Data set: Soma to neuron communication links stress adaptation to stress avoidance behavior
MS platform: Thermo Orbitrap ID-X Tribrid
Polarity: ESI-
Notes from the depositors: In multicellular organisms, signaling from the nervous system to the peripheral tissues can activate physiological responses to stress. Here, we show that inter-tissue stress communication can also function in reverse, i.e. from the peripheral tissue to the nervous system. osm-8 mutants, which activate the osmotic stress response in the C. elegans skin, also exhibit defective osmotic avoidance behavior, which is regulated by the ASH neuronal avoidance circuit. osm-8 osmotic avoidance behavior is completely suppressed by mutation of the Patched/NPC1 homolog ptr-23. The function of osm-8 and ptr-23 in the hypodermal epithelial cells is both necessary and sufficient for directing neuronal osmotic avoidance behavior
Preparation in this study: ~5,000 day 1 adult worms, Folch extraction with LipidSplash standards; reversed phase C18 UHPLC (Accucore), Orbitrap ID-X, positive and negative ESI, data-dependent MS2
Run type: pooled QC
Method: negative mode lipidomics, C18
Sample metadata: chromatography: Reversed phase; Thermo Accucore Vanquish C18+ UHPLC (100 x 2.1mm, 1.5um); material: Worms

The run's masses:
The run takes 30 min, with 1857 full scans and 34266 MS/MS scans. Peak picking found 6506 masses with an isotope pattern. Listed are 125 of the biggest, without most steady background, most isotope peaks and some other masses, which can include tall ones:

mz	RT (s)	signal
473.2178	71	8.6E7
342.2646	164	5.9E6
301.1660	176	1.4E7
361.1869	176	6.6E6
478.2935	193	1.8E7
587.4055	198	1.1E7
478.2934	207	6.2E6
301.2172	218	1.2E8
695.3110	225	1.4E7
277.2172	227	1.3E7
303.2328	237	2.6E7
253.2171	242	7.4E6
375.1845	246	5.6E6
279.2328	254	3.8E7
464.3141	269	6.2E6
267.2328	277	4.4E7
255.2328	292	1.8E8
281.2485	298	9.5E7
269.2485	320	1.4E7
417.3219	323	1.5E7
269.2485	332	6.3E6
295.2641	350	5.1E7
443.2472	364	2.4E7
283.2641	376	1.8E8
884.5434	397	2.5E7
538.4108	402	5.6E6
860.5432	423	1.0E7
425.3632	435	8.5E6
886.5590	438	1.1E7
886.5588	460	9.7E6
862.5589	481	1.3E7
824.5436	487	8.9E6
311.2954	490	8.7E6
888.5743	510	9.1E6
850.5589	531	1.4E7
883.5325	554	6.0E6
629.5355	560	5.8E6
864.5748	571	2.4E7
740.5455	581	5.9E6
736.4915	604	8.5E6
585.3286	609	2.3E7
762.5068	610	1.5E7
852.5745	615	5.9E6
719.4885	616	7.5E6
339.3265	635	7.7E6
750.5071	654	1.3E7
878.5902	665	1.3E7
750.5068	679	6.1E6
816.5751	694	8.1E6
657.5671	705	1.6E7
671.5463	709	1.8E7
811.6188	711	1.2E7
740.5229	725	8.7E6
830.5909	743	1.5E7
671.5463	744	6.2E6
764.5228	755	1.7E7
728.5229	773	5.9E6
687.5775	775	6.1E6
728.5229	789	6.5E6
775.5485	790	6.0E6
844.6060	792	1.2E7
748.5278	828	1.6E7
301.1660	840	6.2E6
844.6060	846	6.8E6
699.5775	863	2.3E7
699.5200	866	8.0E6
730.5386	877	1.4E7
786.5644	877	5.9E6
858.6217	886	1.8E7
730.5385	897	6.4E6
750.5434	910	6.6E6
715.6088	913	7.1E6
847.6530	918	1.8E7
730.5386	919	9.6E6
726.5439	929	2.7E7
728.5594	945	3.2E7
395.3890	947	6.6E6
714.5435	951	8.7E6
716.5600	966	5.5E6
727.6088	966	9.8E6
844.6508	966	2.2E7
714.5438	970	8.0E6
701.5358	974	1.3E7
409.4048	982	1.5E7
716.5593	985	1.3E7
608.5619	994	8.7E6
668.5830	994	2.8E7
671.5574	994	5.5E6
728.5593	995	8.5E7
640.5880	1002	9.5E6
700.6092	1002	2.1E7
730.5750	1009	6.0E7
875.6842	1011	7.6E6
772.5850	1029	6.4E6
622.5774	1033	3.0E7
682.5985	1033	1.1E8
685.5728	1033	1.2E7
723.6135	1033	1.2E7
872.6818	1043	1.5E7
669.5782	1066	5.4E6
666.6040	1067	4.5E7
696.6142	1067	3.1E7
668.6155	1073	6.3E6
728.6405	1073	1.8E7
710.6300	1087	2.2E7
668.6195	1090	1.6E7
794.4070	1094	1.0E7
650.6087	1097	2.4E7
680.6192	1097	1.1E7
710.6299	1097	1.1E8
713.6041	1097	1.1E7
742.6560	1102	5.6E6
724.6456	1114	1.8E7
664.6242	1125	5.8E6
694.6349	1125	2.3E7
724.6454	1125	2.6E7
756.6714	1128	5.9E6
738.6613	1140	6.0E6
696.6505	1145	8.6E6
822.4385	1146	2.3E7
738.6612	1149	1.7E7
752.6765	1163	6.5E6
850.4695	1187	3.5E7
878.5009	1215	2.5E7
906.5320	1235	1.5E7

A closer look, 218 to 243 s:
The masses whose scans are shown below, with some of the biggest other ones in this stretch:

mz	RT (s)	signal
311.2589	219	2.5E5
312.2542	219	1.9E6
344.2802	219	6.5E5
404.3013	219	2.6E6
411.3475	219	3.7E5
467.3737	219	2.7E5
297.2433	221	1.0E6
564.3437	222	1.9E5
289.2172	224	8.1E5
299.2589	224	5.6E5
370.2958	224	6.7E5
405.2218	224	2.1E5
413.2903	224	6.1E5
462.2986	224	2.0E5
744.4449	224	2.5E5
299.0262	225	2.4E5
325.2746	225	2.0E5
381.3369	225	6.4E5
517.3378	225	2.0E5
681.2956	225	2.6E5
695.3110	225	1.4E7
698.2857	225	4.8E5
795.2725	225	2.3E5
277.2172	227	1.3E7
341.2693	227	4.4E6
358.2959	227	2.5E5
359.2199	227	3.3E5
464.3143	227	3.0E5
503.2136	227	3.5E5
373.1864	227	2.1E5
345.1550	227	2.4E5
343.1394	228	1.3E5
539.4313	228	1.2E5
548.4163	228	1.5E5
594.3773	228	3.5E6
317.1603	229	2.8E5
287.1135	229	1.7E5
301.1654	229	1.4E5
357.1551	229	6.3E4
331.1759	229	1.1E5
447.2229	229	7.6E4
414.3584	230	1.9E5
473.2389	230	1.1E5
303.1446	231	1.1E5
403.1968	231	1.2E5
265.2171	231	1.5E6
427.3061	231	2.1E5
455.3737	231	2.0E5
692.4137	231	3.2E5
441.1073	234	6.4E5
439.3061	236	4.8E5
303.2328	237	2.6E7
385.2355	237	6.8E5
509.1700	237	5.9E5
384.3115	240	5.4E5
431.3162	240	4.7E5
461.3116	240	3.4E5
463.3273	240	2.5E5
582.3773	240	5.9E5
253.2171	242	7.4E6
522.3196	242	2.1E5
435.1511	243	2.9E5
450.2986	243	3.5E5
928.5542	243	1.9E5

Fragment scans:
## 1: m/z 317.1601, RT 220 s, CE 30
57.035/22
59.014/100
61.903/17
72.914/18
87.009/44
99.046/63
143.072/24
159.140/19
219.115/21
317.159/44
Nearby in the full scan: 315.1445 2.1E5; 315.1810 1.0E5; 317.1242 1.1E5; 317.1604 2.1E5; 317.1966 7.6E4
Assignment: Ion formula C15H25O7-; adduct and structure open.
Peak formulas, by exact mass:
57.035: C3H5O-
59.014: C2H3O2-
87.009: C3H3O3-
99.046: C5H7O2-
143.072: C7H11O3- loss of C8H14O4
159.140: C9H19O2- loss of C6H6O5
317.159: C15H25O7- (precursor)

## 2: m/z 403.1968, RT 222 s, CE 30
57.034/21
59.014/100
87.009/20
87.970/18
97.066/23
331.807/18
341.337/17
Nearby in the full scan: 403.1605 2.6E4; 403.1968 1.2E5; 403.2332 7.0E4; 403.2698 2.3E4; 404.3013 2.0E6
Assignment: Ion formula C19H31O9-; adduct and structure open.
Peak formulas, by exact mass:
57.034: C3H5O-
59.014: C2H3O2-
87.009: C3H3O3-
97.066: C6H9O-

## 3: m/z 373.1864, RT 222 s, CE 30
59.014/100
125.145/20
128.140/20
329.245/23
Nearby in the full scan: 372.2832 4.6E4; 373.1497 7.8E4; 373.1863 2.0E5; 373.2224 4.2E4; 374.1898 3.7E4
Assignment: Ion formula C18H29O8-; adduct and structure open.
Peak formulas, by exact mass:
59.014: C2H3O2-

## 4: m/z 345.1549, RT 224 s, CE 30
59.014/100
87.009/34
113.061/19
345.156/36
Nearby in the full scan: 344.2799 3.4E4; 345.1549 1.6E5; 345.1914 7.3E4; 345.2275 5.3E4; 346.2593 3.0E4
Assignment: Ion formula C16H25O8-; adduct and structure open.
Peak formulas, by exact mass:
59.014: C2H3O2-
87.009: C3H3O3-
113.061: C6H9O2-
345.156: C16H25O8- (precursor)

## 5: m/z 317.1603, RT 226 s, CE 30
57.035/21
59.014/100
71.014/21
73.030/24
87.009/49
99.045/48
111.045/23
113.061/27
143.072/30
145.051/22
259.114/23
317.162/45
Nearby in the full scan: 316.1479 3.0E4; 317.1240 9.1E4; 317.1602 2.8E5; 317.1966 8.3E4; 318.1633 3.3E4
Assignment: Ion formula C15H25O7-; adduct and structure open.
Peak formulas, by exact mass:
57.035: C3H5O-
59.014: C2H3O2-
71.014: C3H3O2-
73.030: C3H5O2-
87.009: C3H3O3-
99.045: C5H7O2-
111.045: C6H7O2-
113.061: C6H9O2-
143.072: C7H11O3- loss of C8H14O4
145.051: C6H9O4- loss of C9H16O3
317.162: C15H25O7- (precursor)

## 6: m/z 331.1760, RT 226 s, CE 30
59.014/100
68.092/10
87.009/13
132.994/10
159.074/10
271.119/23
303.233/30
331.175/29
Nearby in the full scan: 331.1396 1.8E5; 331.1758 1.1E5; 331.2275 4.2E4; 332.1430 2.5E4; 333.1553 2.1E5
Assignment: Ion formula C16H27O7-; adduct and structure open.
Peak formulas, by exact mass:
59.014: C2H3O2-
87.009: C3H3O3-
271.119: C13H19O6- loss of C3H8O
331.175: C16H27O7- (precursor)

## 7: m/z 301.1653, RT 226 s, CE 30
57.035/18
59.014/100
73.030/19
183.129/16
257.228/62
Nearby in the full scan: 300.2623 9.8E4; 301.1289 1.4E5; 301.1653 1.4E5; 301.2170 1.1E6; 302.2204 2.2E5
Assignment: Ion formula C15H25O6-; adduct and structure open.
Peak formulas, by exact mass:
57.035: C3H5O-
59.014: C2H3O2-
73.030: C3H5O2-

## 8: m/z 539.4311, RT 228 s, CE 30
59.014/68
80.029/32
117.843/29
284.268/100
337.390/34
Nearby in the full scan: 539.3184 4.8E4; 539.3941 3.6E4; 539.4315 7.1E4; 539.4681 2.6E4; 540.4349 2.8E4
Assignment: Tentative composition C32H59O6-. A better scan would help confirm this. The spectrum may be mixed.

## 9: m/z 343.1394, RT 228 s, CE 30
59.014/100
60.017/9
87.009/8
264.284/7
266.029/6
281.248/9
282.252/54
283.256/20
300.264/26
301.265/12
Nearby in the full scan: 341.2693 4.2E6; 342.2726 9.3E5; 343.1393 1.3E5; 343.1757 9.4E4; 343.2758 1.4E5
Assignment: Ion formula C16H23O8-; adduct and structure open. A better scan would help confirm this. Much of the strong signal is not assigned to this ion. The spectrum may be mixed.

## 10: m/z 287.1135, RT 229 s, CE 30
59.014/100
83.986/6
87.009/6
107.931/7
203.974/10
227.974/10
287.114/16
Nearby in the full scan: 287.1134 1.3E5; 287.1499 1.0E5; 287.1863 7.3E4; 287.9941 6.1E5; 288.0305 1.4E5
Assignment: Tentative composition C13H19O7-. The spectrum may be mixed.
Peak formulas, by exact mass:
59.014: C2H3O2-
87.009: C3H3O3-
287.114: C13H19O7- (precursor)

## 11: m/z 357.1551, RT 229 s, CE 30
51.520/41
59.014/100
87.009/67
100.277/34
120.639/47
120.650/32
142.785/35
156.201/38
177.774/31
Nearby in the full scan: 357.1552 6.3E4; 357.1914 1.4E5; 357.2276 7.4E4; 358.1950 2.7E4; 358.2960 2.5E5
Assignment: Ion formula C17H25O8-; adduct and structure open. Much of the strong signal is not assigned to this ion. The spectrum may be mixed.

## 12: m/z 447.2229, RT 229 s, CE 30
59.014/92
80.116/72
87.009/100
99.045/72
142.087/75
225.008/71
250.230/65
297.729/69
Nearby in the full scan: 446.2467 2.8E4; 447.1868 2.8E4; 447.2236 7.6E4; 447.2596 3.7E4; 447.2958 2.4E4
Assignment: Tentative composition C21H35O10-. The spectrum may be mixed.
Peak formulas, by exact mass:
59.014: C2H3O2-
87.009: C3H3O3-
99.045: C5H7O2-

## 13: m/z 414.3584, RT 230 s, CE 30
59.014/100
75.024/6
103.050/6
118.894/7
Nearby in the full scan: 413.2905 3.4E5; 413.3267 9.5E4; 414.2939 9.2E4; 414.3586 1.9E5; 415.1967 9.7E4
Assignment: Ion formula C24H48NO4-; adduct and structure open.
Peak formulas, by exact mass:
59.014: C2H3O2-

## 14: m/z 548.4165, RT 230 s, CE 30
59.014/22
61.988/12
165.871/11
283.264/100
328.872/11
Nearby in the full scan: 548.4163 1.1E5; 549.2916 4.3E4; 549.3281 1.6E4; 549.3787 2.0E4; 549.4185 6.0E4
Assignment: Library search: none. Formula candidates: C29H58NO8- 0.70. Under C29H58NO8-: assigned ions: 283.264 C18H35O2-, 59.014 C2H3O2-.

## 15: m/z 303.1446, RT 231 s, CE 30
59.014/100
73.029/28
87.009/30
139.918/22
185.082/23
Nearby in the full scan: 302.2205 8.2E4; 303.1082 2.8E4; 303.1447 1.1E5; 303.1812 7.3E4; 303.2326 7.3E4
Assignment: Ion formula C14H23O7-; adduct and structure open.
Peak formulas, by exact mass:
59.014: C2H3O2-
73.029: C3H5O2-
87.009: C3H3O3-
185.082: C9H13O4- loss of C5H10O3

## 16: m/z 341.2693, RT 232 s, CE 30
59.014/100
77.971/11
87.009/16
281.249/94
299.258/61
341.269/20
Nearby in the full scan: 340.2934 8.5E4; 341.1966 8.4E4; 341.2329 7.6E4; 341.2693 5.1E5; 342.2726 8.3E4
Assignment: Ion formula C20H37O4-; adduct and structure open.
Peak formulas, by exact mass:
59.014: C2H3O2-
87.009: C3H3O3-
281.249: C18H33O2- loss of C2H4O2
341.269: C20H37O4- (precursor)

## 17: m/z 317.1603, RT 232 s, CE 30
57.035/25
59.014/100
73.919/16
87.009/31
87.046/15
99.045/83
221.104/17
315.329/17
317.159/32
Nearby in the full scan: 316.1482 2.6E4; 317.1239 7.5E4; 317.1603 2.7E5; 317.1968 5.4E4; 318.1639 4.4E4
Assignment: Ion formula C15H25O7-; adduct and structure open.
Peak formulas, by exact mass:
57.035: C3H5O-
59.014: C2H3O2-
87.009: C3H3O3-
87.046: C4H7O2-
99.045: C5H7O2-
221.104: C9H17O6- loss of C6H8O
317.159: C15H25O7- (precursor)

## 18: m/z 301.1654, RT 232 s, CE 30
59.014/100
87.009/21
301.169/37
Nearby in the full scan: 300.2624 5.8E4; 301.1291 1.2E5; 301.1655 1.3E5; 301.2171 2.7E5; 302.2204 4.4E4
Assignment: Ion formula C15H25O6-; adduct and structure open.
Peak formulas, by exact mass:
59.014: C2H3O2-
87.009: C3H3O3-

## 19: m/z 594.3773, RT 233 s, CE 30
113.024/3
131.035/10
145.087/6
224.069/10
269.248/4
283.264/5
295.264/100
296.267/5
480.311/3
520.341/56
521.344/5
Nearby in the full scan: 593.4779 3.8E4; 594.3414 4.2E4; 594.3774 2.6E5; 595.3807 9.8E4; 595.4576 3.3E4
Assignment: A weak lead: LPC 19:1, C27H54NO7P, [M+CH3COO]-.
Peak formulas, by exact mass:
131.035: C5H7O4-
145.087: C7H13O3-
224.069: C7H15NO5P-
283.264: C18H35O2-
295.264: C19H35O2-
520.341: C26H51NO7P- loss of C3H6O2

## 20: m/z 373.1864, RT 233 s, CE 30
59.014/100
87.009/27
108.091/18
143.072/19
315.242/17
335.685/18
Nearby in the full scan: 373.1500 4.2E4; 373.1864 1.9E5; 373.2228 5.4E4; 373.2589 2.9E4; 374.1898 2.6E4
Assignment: Ion formula C18H29O8-; adduct and structure open. A better scan would help confirm this.
Peak formulas, by exact mass:
59.014: C2H3O2-
87.009: C3H3O3-

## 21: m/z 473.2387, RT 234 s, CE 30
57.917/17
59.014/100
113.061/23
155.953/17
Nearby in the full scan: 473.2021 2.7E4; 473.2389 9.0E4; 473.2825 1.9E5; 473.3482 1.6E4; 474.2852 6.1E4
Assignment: Tentative composition C23H37O10-. Another ion of the same compound would help confirm this. The spectrum may be mixed.
Peak formulas, by exact mass:
59.014: C2H3O2-
113.061: C6H9O2-

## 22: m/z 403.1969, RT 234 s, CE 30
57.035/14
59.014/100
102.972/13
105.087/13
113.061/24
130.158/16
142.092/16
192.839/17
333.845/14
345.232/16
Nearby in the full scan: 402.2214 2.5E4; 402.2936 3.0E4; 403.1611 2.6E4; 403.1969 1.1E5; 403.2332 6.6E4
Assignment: Tentative composition C19H31O9-. The spectrum may be mixed.
Peak formulas, by exact mass:
57.035: C3H5O-
59.014: C2H3O2-
113.061: C6H9O2-

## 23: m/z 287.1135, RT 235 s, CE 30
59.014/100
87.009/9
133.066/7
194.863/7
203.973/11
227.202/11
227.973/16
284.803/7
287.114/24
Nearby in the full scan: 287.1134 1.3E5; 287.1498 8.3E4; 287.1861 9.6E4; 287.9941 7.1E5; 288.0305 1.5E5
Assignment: Tentative composition C13H19O7-. The spectrum may be mixed.
Peak formulas, by exact mass:
59.014: C2H3O2-
87.009: C3H3O3-
133.066: C9H9O- loss of C4H10O6
287.114: C13H19O7- (precursor)

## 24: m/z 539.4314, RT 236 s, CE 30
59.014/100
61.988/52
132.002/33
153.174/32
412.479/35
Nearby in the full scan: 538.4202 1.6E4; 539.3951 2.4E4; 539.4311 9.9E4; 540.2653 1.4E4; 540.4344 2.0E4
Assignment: Tentative composition C32H59O6-. A better scan would help confirm this. Much of the strong signal is not assigned to this ion.

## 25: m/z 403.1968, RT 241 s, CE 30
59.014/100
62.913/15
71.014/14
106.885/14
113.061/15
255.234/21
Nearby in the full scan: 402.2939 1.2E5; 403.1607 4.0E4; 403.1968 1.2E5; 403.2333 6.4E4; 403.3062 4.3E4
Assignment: Tentative composition C19H31O9-. The spectrum may be mixed.
Peak formulas, by exact mass:
59.014: C2H3O2-
71.014: C3H3O2-
113.061: C6H9O2-

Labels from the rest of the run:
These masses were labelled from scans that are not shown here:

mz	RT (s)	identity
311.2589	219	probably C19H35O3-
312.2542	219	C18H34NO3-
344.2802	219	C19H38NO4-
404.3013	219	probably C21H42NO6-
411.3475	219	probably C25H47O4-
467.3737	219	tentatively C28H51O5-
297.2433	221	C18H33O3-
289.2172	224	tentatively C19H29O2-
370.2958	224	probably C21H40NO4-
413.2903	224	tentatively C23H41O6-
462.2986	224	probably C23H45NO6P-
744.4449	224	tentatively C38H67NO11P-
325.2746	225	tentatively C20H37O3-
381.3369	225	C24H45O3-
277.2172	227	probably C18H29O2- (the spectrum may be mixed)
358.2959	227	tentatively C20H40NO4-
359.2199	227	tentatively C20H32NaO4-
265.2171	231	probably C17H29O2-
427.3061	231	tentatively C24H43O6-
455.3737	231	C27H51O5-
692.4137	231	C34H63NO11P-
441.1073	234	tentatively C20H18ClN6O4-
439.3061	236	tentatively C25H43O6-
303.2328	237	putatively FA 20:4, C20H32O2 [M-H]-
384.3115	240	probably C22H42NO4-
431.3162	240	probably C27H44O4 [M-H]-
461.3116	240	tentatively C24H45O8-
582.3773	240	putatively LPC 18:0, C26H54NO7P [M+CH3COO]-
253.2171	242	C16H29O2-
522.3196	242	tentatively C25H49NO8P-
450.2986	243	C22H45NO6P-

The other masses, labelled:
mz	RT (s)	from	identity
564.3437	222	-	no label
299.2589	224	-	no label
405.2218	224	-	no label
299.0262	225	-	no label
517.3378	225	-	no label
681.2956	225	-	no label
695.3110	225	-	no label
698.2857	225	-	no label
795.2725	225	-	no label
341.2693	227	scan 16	C20H37O4-
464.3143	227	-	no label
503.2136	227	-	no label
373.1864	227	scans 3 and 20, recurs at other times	C18H29O8- (perhaps background, or a peak's tail)
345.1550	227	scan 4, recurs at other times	C16H25O8- (perhaps background, or a peak's tail)
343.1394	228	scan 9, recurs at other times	probably C16H23O8- (the spectrum may be mixed) (perhaps background, or a peak's tail)
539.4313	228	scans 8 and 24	tentatively C32H59O6- (the spectrum may be mixed)
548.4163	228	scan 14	no label
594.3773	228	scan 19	tentatively LPC 19:1, C27H54NO7P [M+CH3COO]-
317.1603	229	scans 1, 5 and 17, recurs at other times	C15H25O7- (perhaps background, or a peak's tail)
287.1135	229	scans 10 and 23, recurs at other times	tentatively C13H19O7- (the spectrum may be mixed) (perhaps background, or a peak's tail)
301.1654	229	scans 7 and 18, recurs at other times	C15H25O6- (perhaps background, or a peak's tail)
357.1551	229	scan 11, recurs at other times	probably C17H25O8- (the spectrum may be mixed) (perhaps background, or a peak's tail)
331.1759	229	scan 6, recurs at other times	C16H27O7- (perhaps background, or a peak's tail)
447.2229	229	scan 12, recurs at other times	tentatively C21H35O10- (the spectrum may be mixed) (perhaps background, or a peak's tail)
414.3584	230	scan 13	C24H48NO4-
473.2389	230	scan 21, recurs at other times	tentatively C23H37O10- (the spectrum may be mixed) (perhaps background, or a peak's tail)
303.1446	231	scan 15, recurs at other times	C14H23O7- (perhaps background, or a peak's tail)
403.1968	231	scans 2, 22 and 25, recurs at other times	C19H31O9- (perhaps background, or a peak's tail)
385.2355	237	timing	probably [M-H+CH3COONa]- of the molecule that gives 303.2328 (putatively FA 20:4)
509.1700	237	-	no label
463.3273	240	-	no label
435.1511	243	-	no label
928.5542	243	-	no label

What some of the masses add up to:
- At 237 s, 2 masses probably come from one molecule, putatively FA 20:4 (C20H32O2): 303.2328 [M-H]- and 385.2355 [M-H+CH3COONa]-.